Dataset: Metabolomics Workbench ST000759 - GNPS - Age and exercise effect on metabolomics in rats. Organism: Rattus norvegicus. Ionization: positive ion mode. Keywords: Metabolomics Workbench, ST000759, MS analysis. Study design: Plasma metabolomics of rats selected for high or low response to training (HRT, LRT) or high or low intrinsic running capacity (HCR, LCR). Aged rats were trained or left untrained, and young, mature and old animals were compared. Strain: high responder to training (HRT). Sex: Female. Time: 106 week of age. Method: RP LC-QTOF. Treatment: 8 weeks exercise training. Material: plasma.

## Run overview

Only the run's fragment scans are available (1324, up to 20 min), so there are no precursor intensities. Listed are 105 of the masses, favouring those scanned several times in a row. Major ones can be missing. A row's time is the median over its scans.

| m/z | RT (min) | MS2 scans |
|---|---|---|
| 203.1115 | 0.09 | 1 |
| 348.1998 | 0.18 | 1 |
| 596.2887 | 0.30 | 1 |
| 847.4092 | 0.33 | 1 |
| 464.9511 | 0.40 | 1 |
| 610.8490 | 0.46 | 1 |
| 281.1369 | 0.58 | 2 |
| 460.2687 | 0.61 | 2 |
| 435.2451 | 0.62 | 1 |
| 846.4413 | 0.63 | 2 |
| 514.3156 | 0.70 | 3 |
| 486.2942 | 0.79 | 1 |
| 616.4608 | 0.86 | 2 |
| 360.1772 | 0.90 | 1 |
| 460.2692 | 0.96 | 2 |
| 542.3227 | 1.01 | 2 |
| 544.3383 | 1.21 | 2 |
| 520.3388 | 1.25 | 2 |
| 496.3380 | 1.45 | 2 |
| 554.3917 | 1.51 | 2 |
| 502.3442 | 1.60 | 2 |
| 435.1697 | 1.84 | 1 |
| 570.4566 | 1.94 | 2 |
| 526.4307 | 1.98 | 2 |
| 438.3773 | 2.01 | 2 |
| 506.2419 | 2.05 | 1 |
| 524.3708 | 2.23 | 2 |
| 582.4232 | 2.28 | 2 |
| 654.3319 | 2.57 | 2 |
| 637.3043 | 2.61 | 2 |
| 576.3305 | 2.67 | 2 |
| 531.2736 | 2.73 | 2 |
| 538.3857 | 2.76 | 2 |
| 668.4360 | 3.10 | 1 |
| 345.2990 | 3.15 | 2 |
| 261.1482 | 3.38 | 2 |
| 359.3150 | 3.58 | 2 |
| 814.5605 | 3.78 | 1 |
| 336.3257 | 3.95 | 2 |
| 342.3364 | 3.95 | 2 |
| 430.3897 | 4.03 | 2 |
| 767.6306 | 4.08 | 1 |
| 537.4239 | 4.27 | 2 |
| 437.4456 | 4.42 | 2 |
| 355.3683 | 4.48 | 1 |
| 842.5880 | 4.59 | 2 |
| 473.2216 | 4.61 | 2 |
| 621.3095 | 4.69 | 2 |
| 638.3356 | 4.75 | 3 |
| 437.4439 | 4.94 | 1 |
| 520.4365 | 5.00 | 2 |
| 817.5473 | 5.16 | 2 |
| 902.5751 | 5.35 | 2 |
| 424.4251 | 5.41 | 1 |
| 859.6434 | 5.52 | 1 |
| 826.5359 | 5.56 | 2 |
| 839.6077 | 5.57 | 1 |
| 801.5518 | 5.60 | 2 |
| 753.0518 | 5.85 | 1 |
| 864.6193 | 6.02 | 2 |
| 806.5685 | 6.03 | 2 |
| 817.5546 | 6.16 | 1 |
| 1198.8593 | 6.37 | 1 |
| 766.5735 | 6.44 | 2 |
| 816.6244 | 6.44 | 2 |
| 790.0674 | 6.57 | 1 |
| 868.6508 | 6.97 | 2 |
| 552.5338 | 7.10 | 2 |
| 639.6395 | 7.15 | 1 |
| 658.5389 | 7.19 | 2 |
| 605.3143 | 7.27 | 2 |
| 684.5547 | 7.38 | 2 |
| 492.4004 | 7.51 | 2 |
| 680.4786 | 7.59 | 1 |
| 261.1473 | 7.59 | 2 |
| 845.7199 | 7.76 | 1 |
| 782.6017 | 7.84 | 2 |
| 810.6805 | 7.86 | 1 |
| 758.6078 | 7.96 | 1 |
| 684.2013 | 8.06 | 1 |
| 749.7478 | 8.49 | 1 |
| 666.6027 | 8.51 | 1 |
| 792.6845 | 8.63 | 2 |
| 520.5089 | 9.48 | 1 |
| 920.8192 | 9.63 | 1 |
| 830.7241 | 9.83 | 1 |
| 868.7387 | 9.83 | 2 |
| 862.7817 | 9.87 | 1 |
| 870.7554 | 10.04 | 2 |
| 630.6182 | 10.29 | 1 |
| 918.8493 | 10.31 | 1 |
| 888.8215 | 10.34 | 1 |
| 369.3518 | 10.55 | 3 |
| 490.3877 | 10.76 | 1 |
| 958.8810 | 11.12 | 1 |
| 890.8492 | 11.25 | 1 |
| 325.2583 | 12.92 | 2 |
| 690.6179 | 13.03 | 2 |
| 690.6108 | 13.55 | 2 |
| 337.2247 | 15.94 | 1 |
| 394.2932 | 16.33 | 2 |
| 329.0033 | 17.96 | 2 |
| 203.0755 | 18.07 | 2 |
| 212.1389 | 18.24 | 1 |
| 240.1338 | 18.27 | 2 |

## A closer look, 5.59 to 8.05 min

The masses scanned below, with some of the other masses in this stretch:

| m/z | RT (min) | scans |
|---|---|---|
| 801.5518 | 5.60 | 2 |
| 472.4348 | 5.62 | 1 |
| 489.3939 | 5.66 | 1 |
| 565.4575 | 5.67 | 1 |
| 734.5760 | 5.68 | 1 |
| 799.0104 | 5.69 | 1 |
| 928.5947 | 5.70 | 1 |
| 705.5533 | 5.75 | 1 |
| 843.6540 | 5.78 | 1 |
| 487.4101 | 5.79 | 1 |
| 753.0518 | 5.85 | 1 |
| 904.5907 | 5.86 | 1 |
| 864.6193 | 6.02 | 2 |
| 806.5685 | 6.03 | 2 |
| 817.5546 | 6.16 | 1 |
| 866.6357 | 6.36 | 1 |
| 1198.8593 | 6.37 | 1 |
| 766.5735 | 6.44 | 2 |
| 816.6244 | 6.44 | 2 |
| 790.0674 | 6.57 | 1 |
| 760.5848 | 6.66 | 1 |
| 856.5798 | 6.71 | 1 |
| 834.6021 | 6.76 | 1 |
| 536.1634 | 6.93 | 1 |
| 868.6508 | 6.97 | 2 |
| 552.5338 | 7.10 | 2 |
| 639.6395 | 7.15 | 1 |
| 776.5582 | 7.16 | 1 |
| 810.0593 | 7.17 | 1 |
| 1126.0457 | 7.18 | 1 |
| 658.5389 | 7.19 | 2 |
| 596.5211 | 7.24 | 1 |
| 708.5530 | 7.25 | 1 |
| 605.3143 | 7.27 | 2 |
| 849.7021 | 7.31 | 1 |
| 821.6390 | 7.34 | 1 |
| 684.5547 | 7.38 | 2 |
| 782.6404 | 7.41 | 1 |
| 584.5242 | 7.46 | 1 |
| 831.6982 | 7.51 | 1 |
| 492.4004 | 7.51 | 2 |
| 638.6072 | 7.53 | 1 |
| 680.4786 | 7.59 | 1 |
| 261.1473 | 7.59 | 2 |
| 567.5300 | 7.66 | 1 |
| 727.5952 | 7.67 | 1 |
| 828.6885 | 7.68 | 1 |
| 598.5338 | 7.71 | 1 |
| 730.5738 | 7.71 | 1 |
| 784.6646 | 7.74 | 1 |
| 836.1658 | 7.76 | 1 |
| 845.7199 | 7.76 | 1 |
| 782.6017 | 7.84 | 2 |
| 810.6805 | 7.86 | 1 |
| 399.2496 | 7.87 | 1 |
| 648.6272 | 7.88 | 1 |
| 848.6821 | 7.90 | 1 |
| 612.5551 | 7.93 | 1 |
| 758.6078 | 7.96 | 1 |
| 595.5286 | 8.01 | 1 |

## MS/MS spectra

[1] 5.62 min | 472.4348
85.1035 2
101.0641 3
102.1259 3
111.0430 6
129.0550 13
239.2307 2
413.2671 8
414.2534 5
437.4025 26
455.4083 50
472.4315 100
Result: Precursor loses NH3 to 455.4083. Small ions: 129.0550 C6H9O3+.

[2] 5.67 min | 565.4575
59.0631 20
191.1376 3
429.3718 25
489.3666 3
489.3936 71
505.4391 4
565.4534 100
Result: Candidate ion formulas, none certain: C33H61N2O5+ 0.39.

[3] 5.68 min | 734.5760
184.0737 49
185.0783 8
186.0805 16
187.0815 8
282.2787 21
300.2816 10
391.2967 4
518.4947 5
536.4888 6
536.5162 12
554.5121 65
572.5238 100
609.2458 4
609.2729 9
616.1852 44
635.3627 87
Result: Precursor loses C6H10O5 to 572.5238, C6H12O6 to 554.5121.

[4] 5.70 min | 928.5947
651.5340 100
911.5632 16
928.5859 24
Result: A weak lead: PI 40:6, C49H83O13P, [M+NH4]+.
Fragment ions:
- 928.5859 C49H87NO13P+ (precursor)
- 911.5632 C49H84O13P+

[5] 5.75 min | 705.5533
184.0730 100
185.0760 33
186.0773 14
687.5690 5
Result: A weak lead: SM 33:1;O3, C38H77N2O7P, [M+H]+.
Fragment ions:
- 184.0730 C5H15NO4P+

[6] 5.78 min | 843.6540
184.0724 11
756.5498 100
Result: Ion C47H92N2O8P+, likely [M+NH4]+ of C47H88NO8P; structure open.
Fragment ions:
- 756.5498 C42H79NO8P+
- 184.0724 C5H15NO4P+

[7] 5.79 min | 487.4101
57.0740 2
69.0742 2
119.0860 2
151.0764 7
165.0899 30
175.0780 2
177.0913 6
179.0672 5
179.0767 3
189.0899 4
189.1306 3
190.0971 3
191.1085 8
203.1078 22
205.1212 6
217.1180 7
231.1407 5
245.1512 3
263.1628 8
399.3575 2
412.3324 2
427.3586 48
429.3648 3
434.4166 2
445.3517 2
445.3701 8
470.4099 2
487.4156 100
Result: Ion formula probably C32H55O3+.
Fragment ions:
- 487.4156 C32H55O3+ (precursor)
- 445.3701 C29H49O3+
- 427.3586 C29H47O2+
- 263.1628 C16H23O3+
- 205.1212 C13H17O2+
- 203.1078 C13H15O2+
- 189.0899 C12H13O2+
- 177.0913 C11H13O2+
- 165.0899 C10H13O2+
- 151.0764 C9H11O2+
- 119.0860 C9H11+
Possible structures for C32H54O3 [M+H]+ (probability):
- C=CCOCc1c(O)c(C)c(C)c2c1CCC(C)(CCCC(C)CCCC(C)CCCC(C)C)O2, p=21%
- Cc1c(C)c2c(c(C)c1OCC1CO1)CCC(C)(CCCC(C)CCCC(C)CCCC(C)C)O2, p=19%
- Cc1c(C)c2c(c(C)c1O)CC(CC1CO1)C(C)(CCCC(C)CCCC(C)CCCC(C)C)O2, p=8%
- Cc1c(C)c2c(c(C)c1O)CC(OC1CC1)C(C)(CCCC(C)CCCC(C)CCCC(C)C)O2, p=6%
- other, p=46%

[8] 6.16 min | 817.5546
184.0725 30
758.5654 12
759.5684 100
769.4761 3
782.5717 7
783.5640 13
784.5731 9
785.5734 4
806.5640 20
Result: Ion formula probably C45H80NNaO8P+. The selected precursor is its M+1 isotope peak.

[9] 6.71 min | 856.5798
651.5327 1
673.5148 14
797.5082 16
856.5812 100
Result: Ion C48H84NNaO8P+, likely [M+Na]+ of C48H84NO8P; structure open. Class: Glycerophospholipids.
Fragment ions:
- 856.5812 C48H84NNaO8P+ (precursor)
- 797.5082 C45H75NaO8P+

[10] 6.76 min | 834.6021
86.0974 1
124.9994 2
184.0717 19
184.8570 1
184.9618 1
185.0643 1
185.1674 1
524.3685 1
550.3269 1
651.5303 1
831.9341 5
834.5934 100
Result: Comes out with scan 9, and the two masses fit one molecule, C48H84NO8P, as [M+Na]+ there and [M+H]+ here. Level 3: PC 40:6 | C48H84NO8P | [M+H]+.
Fragment ions:
- 834.5934 C48H85NO8P+ (precursor)
- 524.3685 C26H55NO7P+
- 124.9994 C2H6O4P+
- 86.0974 C5H12N+

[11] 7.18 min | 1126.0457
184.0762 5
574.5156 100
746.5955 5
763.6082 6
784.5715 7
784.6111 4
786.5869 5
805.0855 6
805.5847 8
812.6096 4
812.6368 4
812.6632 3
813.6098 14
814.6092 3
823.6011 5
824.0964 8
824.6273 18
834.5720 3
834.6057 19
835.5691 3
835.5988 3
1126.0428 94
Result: The ion is C70H138N2NaO6+. Another ion of the same compound would help confirm this. Much of the strong signal is not assigned to this ion.

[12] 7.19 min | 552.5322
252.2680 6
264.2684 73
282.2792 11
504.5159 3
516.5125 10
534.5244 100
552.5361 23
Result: Fragments are those of a ceramide. Mass fits Cer 18:1;O2/17:0, C35H69NO3, as [M+H]+.
Fragment ions:
- 552.5361 C35H70NO3+ (precursor)
- 534.5244 C35H68NO2+
- 516.5125 C35H66NO+
- 282.2792 C18H36NO+
- 264.2684 C18H34N+
- 252.2680 C17H34N+

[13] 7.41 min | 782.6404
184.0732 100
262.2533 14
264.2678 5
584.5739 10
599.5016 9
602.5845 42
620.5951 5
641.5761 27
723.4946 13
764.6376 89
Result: Ion formula probably C46H89NO6P+. Another ion of the same compound would help confirm this.
Fragment ions:
- 620.5951 C40H78NO3+
- 602.5845 C40H76NO2+
- 264.2678 C18H34N+
- 262.2533 C18H32N+
- 184.0732 C5H15NO4P+

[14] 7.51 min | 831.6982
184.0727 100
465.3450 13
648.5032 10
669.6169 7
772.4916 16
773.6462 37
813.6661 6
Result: Ion C47H96N2O7P+, likely [M+H]+ of C47H95N2O7P; structure open. A better scan would help confirm this.
Fragment ions:
- 773.6462 C45H90O7P+
- 465.3450 C23H50N2O5P+
- 184.0727 C5H15NO4P+

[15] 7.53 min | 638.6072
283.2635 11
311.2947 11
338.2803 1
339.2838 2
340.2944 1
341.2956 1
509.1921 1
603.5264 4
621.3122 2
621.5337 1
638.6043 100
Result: Ion formula probably C40H80NO4+.
Fragment ions:
- 638.6043 C40H80NO4+ (precursor)
- 311.2947 C20H39O2+
- 283.2635 C18H35O2+

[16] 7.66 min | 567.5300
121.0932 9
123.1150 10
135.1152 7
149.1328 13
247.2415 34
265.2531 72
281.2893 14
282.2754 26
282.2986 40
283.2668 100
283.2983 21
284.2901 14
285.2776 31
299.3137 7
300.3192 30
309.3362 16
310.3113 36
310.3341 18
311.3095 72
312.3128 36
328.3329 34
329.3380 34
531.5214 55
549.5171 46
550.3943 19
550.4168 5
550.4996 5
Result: Ion formula probably C36H71O4+. The call may need more than this one scan.

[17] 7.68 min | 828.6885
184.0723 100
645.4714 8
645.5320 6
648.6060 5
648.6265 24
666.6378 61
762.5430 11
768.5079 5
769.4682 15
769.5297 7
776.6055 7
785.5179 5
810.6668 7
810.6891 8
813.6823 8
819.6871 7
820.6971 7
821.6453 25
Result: Precursor loses C6H10O5 to 666.6378, C6H12O6 to 648.6265.

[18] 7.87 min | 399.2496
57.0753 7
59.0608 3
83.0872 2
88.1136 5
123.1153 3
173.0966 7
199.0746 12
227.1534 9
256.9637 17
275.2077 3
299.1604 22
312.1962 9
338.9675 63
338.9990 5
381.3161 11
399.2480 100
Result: C18H39O7P, seen as [M+H]+; assigned to Tri(butoxyethyl)phosphate, CCCCOCCOP(=O)(OCCOCCCC)OCCOCCCC.

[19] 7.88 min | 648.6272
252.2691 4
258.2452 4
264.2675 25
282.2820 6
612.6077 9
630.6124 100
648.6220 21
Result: Ion formula probably C42H82NO3+. The call may need more than this one scan.

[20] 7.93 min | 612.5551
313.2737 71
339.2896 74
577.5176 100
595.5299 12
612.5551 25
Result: [M+NH4]+ of DG 16:0_18:1, C37H70O5 (rule-based lipid annotation).
Fragment ions:
- 612.5551 C37H74NO5+ (precursor)
- 595.5299 C37H71O5+
- 577.5176 C37H69O4+
- 339.2896 C21H39O3+
- 313.2737 C19H37O3+

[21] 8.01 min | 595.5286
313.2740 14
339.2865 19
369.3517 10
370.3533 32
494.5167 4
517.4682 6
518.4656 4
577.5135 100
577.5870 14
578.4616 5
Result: Elutes with scan 20, and the two masses fit one molecule, C37H70O5, as [M+NH4]+ there and [M+H]+ here. So this ion is probably C37H71O5+.

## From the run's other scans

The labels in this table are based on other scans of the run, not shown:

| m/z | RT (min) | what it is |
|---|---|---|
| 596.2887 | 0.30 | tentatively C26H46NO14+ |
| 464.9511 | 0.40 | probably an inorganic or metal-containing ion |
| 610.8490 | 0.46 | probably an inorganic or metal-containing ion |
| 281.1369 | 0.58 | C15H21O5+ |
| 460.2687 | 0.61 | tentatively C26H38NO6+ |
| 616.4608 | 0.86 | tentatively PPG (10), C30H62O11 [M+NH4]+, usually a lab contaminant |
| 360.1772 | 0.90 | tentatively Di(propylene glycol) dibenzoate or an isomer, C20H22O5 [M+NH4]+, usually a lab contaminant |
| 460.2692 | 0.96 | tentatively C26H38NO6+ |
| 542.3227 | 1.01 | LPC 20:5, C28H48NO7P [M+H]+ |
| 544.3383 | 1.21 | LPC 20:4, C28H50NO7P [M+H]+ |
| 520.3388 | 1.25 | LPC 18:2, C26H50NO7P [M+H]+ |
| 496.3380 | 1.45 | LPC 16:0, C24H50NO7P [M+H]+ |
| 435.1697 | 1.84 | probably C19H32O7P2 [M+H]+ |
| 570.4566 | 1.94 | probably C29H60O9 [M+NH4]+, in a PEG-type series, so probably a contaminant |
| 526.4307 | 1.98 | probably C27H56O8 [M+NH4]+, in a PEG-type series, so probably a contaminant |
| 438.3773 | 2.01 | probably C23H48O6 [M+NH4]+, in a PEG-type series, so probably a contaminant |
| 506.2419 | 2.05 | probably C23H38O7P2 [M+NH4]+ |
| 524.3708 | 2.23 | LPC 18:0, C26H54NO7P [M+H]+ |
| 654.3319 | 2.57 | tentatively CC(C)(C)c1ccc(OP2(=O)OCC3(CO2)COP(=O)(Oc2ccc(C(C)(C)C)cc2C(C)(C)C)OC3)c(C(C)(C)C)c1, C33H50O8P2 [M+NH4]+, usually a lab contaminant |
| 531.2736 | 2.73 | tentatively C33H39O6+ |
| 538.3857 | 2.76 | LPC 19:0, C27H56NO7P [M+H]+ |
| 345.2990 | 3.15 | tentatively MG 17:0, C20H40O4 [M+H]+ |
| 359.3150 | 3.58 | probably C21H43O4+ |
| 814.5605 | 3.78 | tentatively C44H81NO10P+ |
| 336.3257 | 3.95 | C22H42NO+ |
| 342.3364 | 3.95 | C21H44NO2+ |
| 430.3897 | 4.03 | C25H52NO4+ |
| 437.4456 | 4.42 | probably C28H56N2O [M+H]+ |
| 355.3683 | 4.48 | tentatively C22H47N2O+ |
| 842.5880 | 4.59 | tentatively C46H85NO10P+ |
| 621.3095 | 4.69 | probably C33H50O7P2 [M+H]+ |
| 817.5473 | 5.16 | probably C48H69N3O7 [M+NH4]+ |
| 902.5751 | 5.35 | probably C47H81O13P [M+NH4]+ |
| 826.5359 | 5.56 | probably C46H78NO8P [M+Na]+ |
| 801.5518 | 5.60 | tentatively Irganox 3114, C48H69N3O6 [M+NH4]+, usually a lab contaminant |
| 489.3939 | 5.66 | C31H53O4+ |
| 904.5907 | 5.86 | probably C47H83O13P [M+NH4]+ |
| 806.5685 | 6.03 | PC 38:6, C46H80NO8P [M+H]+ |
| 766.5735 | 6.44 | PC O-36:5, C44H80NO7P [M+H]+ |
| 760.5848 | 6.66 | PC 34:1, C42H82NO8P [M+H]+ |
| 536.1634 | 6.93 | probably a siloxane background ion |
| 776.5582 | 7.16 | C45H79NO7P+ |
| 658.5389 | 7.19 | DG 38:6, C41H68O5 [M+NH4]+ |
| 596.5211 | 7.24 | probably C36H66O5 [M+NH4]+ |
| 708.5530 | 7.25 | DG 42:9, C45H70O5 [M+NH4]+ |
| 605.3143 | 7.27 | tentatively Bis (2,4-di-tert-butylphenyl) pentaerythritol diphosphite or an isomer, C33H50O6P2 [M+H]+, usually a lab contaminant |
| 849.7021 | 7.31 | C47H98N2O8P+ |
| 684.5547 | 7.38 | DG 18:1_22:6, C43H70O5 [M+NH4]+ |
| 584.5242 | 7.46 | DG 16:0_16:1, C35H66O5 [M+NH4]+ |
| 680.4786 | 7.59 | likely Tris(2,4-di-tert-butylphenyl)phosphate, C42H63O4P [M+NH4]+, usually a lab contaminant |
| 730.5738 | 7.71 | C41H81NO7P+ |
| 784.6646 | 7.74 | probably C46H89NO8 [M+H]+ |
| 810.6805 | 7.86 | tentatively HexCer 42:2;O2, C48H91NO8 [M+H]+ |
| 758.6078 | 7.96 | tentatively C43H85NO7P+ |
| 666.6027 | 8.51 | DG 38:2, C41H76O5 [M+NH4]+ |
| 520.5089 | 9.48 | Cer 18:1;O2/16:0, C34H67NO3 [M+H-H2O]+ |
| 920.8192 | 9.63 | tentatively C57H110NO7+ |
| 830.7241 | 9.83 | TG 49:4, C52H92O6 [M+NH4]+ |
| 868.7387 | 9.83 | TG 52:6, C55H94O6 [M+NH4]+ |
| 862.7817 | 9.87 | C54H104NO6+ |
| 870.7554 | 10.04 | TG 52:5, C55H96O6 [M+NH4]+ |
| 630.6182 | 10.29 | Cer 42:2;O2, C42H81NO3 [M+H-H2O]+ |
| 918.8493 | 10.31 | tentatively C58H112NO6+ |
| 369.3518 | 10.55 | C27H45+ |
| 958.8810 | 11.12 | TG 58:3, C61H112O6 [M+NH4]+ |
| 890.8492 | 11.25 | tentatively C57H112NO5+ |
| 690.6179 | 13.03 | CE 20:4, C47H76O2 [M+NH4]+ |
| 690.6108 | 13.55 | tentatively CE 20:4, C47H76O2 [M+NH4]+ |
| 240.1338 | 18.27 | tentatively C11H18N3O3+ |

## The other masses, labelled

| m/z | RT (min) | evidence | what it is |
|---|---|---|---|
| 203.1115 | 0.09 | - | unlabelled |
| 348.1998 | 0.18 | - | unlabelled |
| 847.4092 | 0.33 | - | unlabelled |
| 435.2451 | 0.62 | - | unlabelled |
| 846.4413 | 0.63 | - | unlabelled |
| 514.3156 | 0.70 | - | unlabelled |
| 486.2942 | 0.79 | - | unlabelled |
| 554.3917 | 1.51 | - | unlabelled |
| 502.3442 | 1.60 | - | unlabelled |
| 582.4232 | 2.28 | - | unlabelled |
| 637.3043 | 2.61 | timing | probably [M+H]+ of the molecule that gives 654.3319 (C33H50O8P2), usually a lab contaminant |
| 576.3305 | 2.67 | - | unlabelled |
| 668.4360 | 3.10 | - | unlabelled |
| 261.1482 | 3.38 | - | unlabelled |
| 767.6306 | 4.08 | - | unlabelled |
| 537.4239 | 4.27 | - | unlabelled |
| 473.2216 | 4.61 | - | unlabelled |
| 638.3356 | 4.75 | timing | probably [M+NH4]+ of the molecule that gives 621.3095 (C33H50O7P2) |
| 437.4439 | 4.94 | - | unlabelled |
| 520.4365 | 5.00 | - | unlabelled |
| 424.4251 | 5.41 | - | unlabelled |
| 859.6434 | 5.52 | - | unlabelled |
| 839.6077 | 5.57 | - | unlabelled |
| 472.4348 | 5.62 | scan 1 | unlabelled |
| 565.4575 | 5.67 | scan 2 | unlabelled |
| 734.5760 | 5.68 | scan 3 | unlabelled |
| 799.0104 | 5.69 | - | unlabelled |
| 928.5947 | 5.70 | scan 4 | tentatively PI 40:6, C49H83O13P [M+NH4]+ |
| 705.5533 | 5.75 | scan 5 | tentatively SM 33:1;O3, C38H77N2O7P [M+H]+ |
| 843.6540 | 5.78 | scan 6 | probably C47H88NO8P [M+NH4]+ |
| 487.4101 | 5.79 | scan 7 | tentatively C32H55O3+ |
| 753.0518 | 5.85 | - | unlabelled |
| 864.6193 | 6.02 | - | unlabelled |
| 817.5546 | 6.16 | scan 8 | perhaps an isotope peak of C45H80NNaO8P+ |
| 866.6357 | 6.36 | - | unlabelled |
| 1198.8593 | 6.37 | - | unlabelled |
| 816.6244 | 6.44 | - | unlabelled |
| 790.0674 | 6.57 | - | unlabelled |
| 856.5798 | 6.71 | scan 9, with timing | probably [M+Na]+ of the molecule that gives 834.6021 (PC 40:6) |
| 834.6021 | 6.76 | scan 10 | PC 40:6, C48H84NO8P [M+H]+ |
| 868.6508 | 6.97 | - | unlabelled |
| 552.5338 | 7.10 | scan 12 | Cer 18:1;O2/17:0, C35H69NO3 [M+H]+ |
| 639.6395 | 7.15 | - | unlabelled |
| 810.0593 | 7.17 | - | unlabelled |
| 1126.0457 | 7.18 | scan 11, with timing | probably [2M+Na]+ of the molecule that gives 552.5338 (Cer 18:1;O2/17:0) |
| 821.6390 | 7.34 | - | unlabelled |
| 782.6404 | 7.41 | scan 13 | tentatively C46H89NO6P+ |
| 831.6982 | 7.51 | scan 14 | probably C47H95N2O7P [M+H]+ |
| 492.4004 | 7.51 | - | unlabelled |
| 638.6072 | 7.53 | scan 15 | tentatively C40H80NO4+ |
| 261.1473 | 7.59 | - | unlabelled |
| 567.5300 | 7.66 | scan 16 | tentatively C36H71O4+ |
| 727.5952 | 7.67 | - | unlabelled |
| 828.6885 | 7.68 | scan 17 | unlabelled |
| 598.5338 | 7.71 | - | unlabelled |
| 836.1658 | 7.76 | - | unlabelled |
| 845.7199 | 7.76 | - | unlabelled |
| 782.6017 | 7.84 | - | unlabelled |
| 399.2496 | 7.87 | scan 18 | likely Tri(butoxyethyl)phosphate, C18H39O7P [M+H]+, usually a lab contaminant |
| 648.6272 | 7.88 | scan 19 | tentatively C42H82NO3+ |
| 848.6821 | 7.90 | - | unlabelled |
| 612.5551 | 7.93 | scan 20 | DG 16:0_18:1, C37H70O5 [M+NH4]+ |
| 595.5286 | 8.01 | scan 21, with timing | probably [M+H]+ of the molecule that gives 612.5551 (DG 16:0_18:1) |
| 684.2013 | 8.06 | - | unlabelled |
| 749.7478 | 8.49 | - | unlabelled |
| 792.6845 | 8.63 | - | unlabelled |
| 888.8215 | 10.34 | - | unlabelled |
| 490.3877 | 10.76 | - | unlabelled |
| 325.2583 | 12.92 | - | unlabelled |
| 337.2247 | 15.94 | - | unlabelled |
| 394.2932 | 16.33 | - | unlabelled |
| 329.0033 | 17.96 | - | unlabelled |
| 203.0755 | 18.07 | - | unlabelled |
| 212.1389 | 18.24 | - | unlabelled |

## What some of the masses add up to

- At 2.57 min, 2 masses probably come from one molecule, tentatively CC(C)(C)c1ccc(OP2(=O)OCC3(CO2)COP(=O)(Oc2ccc(C(C)(C)C)cc2C(C)(C)C)OC3)c(C(C)(C)C)c1 (C33H50O8P2), usually a lab contaminant: 654.3319 [M+NH4]+ and 637.3043 [M+H]+.
- At 4.69 min, 2 masses probably come from one molecule, C33H50O7P2: 621.3095 [M+H]+ and 638.3356 [M+NH4]+.
- At 6.76 min, 2 masses probably come from one molecule, PC 40:6 (C48H84NO8P): 834.6021 [M+H]+ and 856.5798 [M+Na]+.
- At 7.10 min, 2 masses probably come from one molecule, Cer 18:1;O2/17:0 (C35H69NO3): 552.5338 [M+H]+ and 1126.0457 [2M+Na]+.
- At 7.93 min, 2 masses probably come from one molecule, DG 16:0_18:1 (C37H70O5): 612.5551 [M+NH4]+ and 595.5286 [M+H]+.